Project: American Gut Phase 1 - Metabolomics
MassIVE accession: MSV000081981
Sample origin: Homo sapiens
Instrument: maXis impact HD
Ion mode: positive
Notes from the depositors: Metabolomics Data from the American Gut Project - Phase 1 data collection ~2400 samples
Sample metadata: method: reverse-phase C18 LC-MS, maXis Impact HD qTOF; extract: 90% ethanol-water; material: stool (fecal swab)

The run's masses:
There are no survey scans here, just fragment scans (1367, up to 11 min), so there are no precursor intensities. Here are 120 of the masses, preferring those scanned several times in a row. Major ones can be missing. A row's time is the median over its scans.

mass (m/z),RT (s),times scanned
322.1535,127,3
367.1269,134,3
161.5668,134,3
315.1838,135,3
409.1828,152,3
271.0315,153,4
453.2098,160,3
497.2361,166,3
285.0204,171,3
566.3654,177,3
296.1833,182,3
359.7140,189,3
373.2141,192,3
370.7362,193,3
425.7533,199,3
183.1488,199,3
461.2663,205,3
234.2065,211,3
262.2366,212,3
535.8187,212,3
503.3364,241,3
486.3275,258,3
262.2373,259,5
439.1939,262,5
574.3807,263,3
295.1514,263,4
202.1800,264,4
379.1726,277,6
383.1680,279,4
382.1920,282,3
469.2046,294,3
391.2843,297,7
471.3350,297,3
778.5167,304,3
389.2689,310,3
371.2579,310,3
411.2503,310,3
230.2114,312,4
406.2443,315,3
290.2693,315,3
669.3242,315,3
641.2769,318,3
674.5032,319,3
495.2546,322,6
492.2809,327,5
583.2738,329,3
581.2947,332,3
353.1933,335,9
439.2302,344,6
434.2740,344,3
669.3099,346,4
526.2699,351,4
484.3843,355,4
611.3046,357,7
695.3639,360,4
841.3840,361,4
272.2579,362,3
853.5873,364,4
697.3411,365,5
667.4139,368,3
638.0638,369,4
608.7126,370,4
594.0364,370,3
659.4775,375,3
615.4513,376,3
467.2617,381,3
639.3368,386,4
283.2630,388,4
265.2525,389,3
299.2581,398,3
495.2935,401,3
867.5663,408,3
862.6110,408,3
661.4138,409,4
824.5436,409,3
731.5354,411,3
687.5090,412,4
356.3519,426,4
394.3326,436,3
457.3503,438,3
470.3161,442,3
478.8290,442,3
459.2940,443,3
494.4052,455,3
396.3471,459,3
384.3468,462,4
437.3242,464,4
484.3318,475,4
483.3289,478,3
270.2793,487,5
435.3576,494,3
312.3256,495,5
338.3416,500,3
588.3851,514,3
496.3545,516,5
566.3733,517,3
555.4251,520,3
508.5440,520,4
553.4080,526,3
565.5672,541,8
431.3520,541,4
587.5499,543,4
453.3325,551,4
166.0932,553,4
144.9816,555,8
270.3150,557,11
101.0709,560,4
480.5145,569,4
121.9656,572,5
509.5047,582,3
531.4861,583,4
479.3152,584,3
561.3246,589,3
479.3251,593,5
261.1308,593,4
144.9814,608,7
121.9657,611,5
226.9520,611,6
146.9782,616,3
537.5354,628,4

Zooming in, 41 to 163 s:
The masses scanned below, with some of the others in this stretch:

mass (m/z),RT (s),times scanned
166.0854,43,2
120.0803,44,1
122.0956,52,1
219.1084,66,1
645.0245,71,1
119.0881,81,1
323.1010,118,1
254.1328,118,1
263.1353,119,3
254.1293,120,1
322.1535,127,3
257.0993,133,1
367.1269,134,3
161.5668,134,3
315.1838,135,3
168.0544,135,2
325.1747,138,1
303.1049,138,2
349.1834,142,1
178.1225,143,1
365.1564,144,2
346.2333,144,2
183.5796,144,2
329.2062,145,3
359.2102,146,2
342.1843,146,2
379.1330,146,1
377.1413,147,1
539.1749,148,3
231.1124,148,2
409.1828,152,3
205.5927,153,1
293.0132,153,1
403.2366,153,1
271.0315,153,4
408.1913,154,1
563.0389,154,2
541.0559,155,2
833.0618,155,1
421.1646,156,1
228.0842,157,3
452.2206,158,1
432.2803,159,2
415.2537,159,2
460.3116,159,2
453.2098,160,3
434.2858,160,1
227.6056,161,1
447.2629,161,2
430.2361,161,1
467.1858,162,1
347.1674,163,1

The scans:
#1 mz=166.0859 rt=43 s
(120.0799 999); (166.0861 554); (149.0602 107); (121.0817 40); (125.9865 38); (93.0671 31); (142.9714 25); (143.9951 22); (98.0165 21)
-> Precursor loses NH3 to 149.0602, CH2O2 to 120.0799. Likely Phenylalanine, NC(Cc1ccccc1)C(=O)O (C9H11NO2, [M+H]+). This scan alone may not settle the call. Estimated probability 0.82.
Ranked candidates for C9H11NO2 [M+H]+:
82% Phenylalanine, NC(Cc1ccccc1)C(=O)O
18% something else

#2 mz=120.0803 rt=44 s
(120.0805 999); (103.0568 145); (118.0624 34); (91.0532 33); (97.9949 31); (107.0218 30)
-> Ion formula C8H10N+; adduct and structure open.

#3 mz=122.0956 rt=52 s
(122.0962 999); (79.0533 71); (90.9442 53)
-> Ion formula C8H12N+; adduct and structure open. This scan alone may not settle the call. Estimated probability 0.91.

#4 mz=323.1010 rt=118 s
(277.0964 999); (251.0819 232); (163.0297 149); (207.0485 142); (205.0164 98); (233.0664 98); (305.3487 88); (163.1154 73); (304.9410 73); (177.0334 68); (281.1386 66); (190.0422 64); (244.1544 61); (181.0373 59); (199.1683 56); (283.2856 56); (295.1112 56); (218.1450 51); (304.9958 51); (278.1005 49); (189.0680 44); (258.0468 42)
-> Likely metal adduct ion. Estimated probability 0.51.

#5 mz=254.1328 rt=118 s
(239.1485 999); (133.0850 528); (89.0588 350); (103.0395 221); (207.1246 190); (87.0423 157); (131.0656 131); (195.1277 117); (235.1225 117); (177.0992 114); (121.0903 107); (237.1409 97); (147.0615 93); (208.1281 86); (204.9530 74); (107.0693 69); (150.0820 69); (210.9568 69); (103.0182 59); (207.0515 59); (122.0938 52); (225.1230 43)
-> Low-mass fragments fit 107.0693 C4H11O3+, 89.0588 C4H9O2+. Possible markers: 89.0588 (polyethylene glycol unit). No confident formula. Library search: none.

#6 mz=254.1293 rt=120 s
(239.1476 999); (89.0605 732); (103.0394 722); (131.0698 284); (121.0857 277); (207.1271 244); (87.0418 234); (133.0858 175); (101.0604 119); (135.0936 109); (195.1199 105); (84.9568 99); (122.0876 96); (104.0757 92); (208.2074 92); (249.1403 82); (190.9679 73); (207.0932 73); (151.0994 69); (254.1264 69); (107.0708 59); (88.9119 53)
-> Low-mass fragments fit 89.0605 C4H9O2+. Possible markers: 89.0605 (polyethylene glycol unit). No confident formula. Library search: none.

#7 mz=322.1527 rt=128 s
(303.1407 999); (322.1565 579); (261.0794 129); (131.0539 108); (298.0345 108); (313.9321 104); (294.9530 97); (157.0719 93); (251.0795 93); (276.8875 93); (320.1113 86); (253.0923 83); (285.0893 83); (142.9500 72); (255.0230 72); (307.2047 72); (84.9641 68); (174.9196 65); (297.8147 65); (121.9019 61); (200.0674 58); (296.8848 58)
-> Ion formula probably C19H20N3O2+. This scan alone may not settle the call.

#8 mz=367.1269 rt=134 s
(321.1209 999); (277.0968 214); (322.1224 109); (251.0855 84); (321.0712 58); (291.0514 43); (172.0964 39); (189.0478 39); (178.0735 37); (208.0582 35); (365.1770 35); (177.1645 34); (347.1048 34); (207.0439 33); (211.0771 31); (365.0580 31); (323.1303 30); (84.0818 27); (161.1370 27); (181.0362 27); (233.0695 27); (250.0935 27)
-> Precursor loses CH2O2 to 321.1209. Ion formula probably C20H19N2O5+. This scan alone may not settle the call. Estimated probability 0.75.

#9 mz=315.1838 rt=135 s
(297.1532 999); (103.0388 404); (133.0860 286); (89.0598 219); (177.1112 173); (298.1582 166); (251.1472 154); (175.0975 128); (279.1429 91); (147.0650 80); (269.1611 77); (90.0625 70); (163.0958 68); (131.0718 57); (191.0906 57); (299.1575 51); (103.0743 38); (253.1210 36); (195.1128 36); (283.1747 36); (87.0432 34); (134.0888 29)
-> Reads as magnesium adduct ion (MgC15H31O3S+). Estimated probability 0.50.

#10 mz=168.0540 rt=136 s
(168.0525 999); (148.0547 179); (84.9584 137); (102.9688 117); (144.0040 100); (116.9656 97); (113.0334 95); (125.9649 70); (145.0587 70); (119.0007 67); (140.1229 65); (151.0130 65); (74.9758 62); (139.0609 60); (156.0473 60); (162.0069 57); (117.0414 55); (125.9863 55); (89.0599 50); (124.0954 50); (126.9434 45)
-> Low-mass fragments fit 89.0599 C4H9O2+. Possible markers: 89.0599 (polyethylene glycol unit). No confident formula. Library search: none.

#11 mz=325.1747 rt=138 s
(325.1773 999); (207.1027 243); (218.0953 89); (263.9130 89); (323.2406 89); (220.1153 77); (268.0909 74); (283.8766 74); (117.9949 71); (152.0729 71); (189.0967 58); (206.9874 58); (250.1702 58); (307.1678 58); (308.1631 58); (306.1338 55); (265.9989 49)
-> Ion formula probably C16H25N2O5+. This scan alone may not settle the call.

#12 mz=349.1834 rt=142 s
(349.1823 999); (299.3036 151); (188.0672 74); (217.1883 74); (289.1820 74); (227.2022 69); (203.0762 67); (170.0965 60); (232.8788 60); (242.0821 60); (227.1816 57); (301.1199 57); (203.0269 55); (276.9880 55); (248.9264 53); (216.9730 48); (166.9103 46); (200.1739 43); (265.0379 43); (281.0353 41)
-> Ion formula probably C14H30NaO8+. Another ion of the same compound would help confirm this.

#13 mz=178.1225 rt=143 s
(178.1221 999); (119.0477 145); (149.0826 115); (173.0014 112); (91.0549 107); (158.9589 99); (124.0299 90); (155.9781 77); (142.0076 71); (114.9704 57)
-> Precursor loses C3H9N to 119.0477. C11H16NO+; most likely C11H15NO as [M+H]+. No structure assigned.

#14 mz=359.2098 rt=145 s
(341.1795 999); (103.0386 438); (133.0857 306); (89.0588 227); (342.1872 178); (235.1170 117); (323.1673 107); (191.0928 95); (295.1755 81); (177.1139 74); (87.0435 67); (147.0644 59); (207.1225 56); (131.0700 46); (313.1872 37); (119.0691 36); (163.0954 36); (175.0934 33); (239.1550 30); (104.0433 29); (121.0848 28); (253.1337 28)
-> Reads as magnesium adduct ion (MgC17H35O4S+). Estimated probability 0.81.

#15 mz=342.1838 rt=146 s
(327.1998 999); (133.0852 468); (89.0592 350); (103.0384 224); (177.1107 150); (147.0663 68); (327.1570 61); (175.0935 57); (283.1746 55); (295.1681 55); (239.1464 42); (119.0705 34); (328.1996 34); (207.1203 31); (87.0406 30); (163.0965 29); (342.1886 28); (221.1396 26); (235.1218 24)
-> Reads as magnesium adduct ion (MgC18H28N3S+). Estimated probability 0.64.

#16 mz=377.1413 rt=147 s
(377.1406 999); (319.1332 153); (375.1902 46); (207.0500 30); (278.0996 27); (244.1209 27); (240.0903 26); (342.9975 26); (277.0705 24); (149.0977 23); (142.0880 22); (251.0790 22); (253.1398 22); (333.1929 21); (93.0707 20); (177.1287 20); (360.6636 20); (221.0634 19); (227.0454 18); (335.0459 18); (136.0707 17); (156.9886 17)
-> Ion formula probably C14H26NaO10+. This scan alone may not settle the call.

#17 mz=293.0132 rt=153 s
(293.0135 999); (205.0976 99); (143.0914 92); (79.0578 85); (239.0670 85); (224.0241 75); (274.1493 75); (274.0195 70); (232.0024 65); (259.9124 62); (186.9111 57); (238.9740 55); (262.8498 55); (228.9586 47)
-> Ion formula probably C9H10N4NaO2S2+. This scan alone may not settle the call.

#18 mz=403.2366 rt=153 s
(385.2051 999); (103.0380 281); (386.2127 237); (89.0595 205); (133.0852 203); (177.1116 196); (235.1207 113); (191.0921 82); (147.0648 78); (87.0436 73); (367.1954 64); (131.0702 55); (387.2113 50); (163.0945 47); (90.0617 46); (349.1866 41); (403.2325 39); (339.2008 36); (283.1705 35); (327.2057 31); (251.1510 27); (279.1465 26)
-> Reads as magnesium adduct ion (MgC14H36N4O6Na+). Estimated probability 0.73.

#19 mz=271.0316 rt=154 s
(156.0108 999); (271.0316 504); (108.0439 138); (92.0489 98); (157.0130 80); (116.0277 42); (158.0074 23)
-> Assigned product ions: 156.0108 C6H6NO2S+, 116.0277 C3H6N3S+, 108.0439 C6H6NO+, 92.0489 C6H6N+. [M+H]+, C9H10N4O2S2, Cc1nnc(NS(=O)(=O)c2ccc(N)cc2)s1, sulfamethizole [level 2]

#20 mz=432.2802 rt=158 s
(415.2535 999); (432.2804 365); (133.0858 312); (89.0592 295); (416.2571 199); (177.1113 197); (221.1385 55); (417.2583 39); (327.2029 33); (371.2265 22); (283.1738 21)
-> Precursor loses NH3 to 415.2535. Assigned ions: 415.2535 C18H39O10+, 133.0858 C6H13O3+. Likely Nonaethylene glycol, OCCOCCOCCOCCOCCOCCOCCOCCOCCO (C18H38O10, [M+NH4]+). Estimated probability 0.87. Likely class: Organooxygen compounds.
Ranked candidates for C18H38O10 [M+NH4]+:
87% Nonaethylene glycol, OCCOCCOCCOCCOCCOCCOCCOCCOCCO
13% something else

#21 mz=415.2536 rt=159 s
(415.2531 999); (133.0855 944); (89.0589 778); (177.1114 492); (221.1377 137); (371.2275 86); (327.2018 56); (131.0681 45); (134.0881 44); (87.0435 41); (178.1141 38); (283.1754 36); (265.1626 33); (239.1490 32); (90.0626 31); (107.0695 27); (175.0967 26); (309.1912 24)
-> Elutes with scan 20, and the two masses fit one molecule, C18H38O10, as [M+NH4]+ there and [M+H]+ here. Assigned ions: 221.1377 C10H21O5+, 177.1114 C8H17O4+, 133.0855 C6H13O3+, 89.0589 C4H9O2+. [M+H]+ of Nonaethylene glycol (C18H38O10); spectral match. C(CO)OCCOCCOCCOCCOCCOCCOCCOCCO

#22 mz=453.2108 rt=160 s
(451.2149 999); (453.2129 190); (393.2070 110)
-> Elutes with scan 20, and the two masses fit one molecule, C18H38O10, as [M+NH4]+ there and [M+K]+ here. So this ion is probably C18H38KO10+.

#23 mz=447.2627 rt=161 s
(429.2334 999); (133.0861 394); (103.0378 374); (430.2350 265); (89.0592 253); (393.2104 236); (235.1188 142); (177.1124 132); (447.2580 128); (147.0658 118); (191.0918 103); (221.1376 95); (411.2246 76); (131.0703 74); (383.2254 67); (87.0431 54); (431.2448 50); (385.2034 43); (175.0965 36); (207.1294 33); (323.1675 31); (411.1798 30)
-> Low-mass fragments fit 133.0861 C6H13O3+, 131.0703 C6H11O3+, 103.0378 C4H7O3+, 89.0592 C4H9O2+, 87.0431 C4H7O2+. Possible markers: 133.0861 (polyethylene glycol unit), 89.0592 (polyethylene glycol unit). No confident formula. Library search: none.

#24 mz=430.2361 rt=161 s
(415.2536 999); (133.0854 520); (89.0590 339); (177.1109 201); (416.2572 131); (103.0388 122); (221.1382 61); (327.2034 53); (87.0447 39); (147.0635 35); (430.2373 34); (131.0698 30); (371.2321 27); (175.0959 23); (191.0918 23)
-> Low-mass fragments fit 103.0388 C4H7O3+, 89.0590 C4H9O2+. Possible markers: 89.0590 (polyethylene glycol unit). No confident formula. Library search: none.

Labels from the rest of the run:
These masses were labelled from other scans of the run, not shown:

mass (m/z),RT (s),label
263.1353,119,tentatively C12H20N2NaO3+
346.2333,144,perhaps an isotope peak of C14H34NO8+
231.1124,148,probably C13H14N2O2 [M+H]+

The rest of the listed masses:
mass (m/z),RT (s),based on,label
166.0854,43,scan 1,"likely Phenylalanine, C9H11NO2 [M+H]+"
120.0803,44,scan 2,probably C8H10N+
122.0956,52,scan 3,probably C8H12N+
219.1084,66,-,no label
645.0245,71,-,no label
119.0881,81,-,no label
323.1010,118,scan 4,probably a metal adduct ion
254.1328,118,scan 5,no label
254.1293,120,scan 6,no label
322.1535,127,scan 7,tentatively C19H20N3O2+
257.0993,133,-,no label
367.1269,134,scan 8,tentatively C20H19N2O5+
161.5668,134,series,"likely an ethoxylated polymer, one of a series with steps of C2H4O"
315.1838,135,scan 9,"probably a magnesium adduct ion, in a PEG-type series, so probably a contaminant"
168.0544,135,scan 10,no label
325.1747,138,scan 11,tentatively C16H25N2O5+
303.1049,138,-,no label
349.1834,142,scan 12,tentatively C14H30NaO8+
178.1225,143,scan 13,probably C11H15NO [M+H]+
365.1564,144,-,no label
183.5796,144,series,"likely an ethoxylated polymer, one of a series with steps of C2H4O"
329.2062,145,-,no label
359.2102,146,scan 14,"probably a magnesium adduct ion, in a PEG-type series, so probably a contaminant"
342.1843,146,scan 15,probably a magnesium adduct ion
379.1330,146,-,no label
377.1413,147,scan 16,tentatively C14H26NaO10+
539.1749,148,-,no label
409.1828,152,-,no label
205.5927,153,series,"likely an ethoxylated polymer, one of a series with steps of C2H4O"
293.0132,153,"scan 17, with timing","probably [M+Na]+ of the molecule that gives 271.0315 (putatively sulfamethizole), often an added standard"
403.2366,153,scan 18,"probably a magnesium adduct ion, in a PEG-type series, so probably a contaminant"
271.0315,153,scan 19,"putatively sulfamethizole, C9H10N4O2S2 [M+H]+, often an added standard"
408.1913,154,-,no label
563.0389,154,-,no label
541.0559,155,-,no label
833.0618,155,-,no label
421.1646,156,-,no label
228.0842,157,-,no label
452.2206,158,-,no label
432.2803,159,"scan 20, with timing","probably [M+NH4]+ of the molecule that gives 415.2537 (putatively Nonaethylene glycol), usually a lab contaminant"
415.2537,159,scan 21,"putatively Nonaethylene glycol, C18H38O10 [M+H]+, usually a lab contaminant"
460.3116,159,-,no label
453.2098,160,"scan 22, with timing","probably [M+K]+ of the molecule that gives 415.2537 (putatively Nonaethylene glycol), usually a lab contaminant"
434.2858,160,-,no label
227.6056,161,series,"likely an ethoxylated polymer, one of a series with steps of C2H4O"
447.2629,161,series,"likely an ethoxylated polymer, one of a series with steps of C2H4O"
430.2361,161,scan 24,no label
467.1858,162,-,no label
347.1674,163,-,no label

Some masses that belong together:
- At 153 s, 2 masses probably come from one molecule, putatively sulfamethizole (C9H10N4O2S2), often an added standard: 271.0315 [M+H]+ and 293.0132 [M+Na]+.
- At 159 s, 3 masses probably come from one molecule, putatively Nonaethylene glycol (C18H38O10), usually a lab contaminant: 415.2537 [M+H]+, 432.2803 [M+NH4]+ and 453.2098 [M+K]+.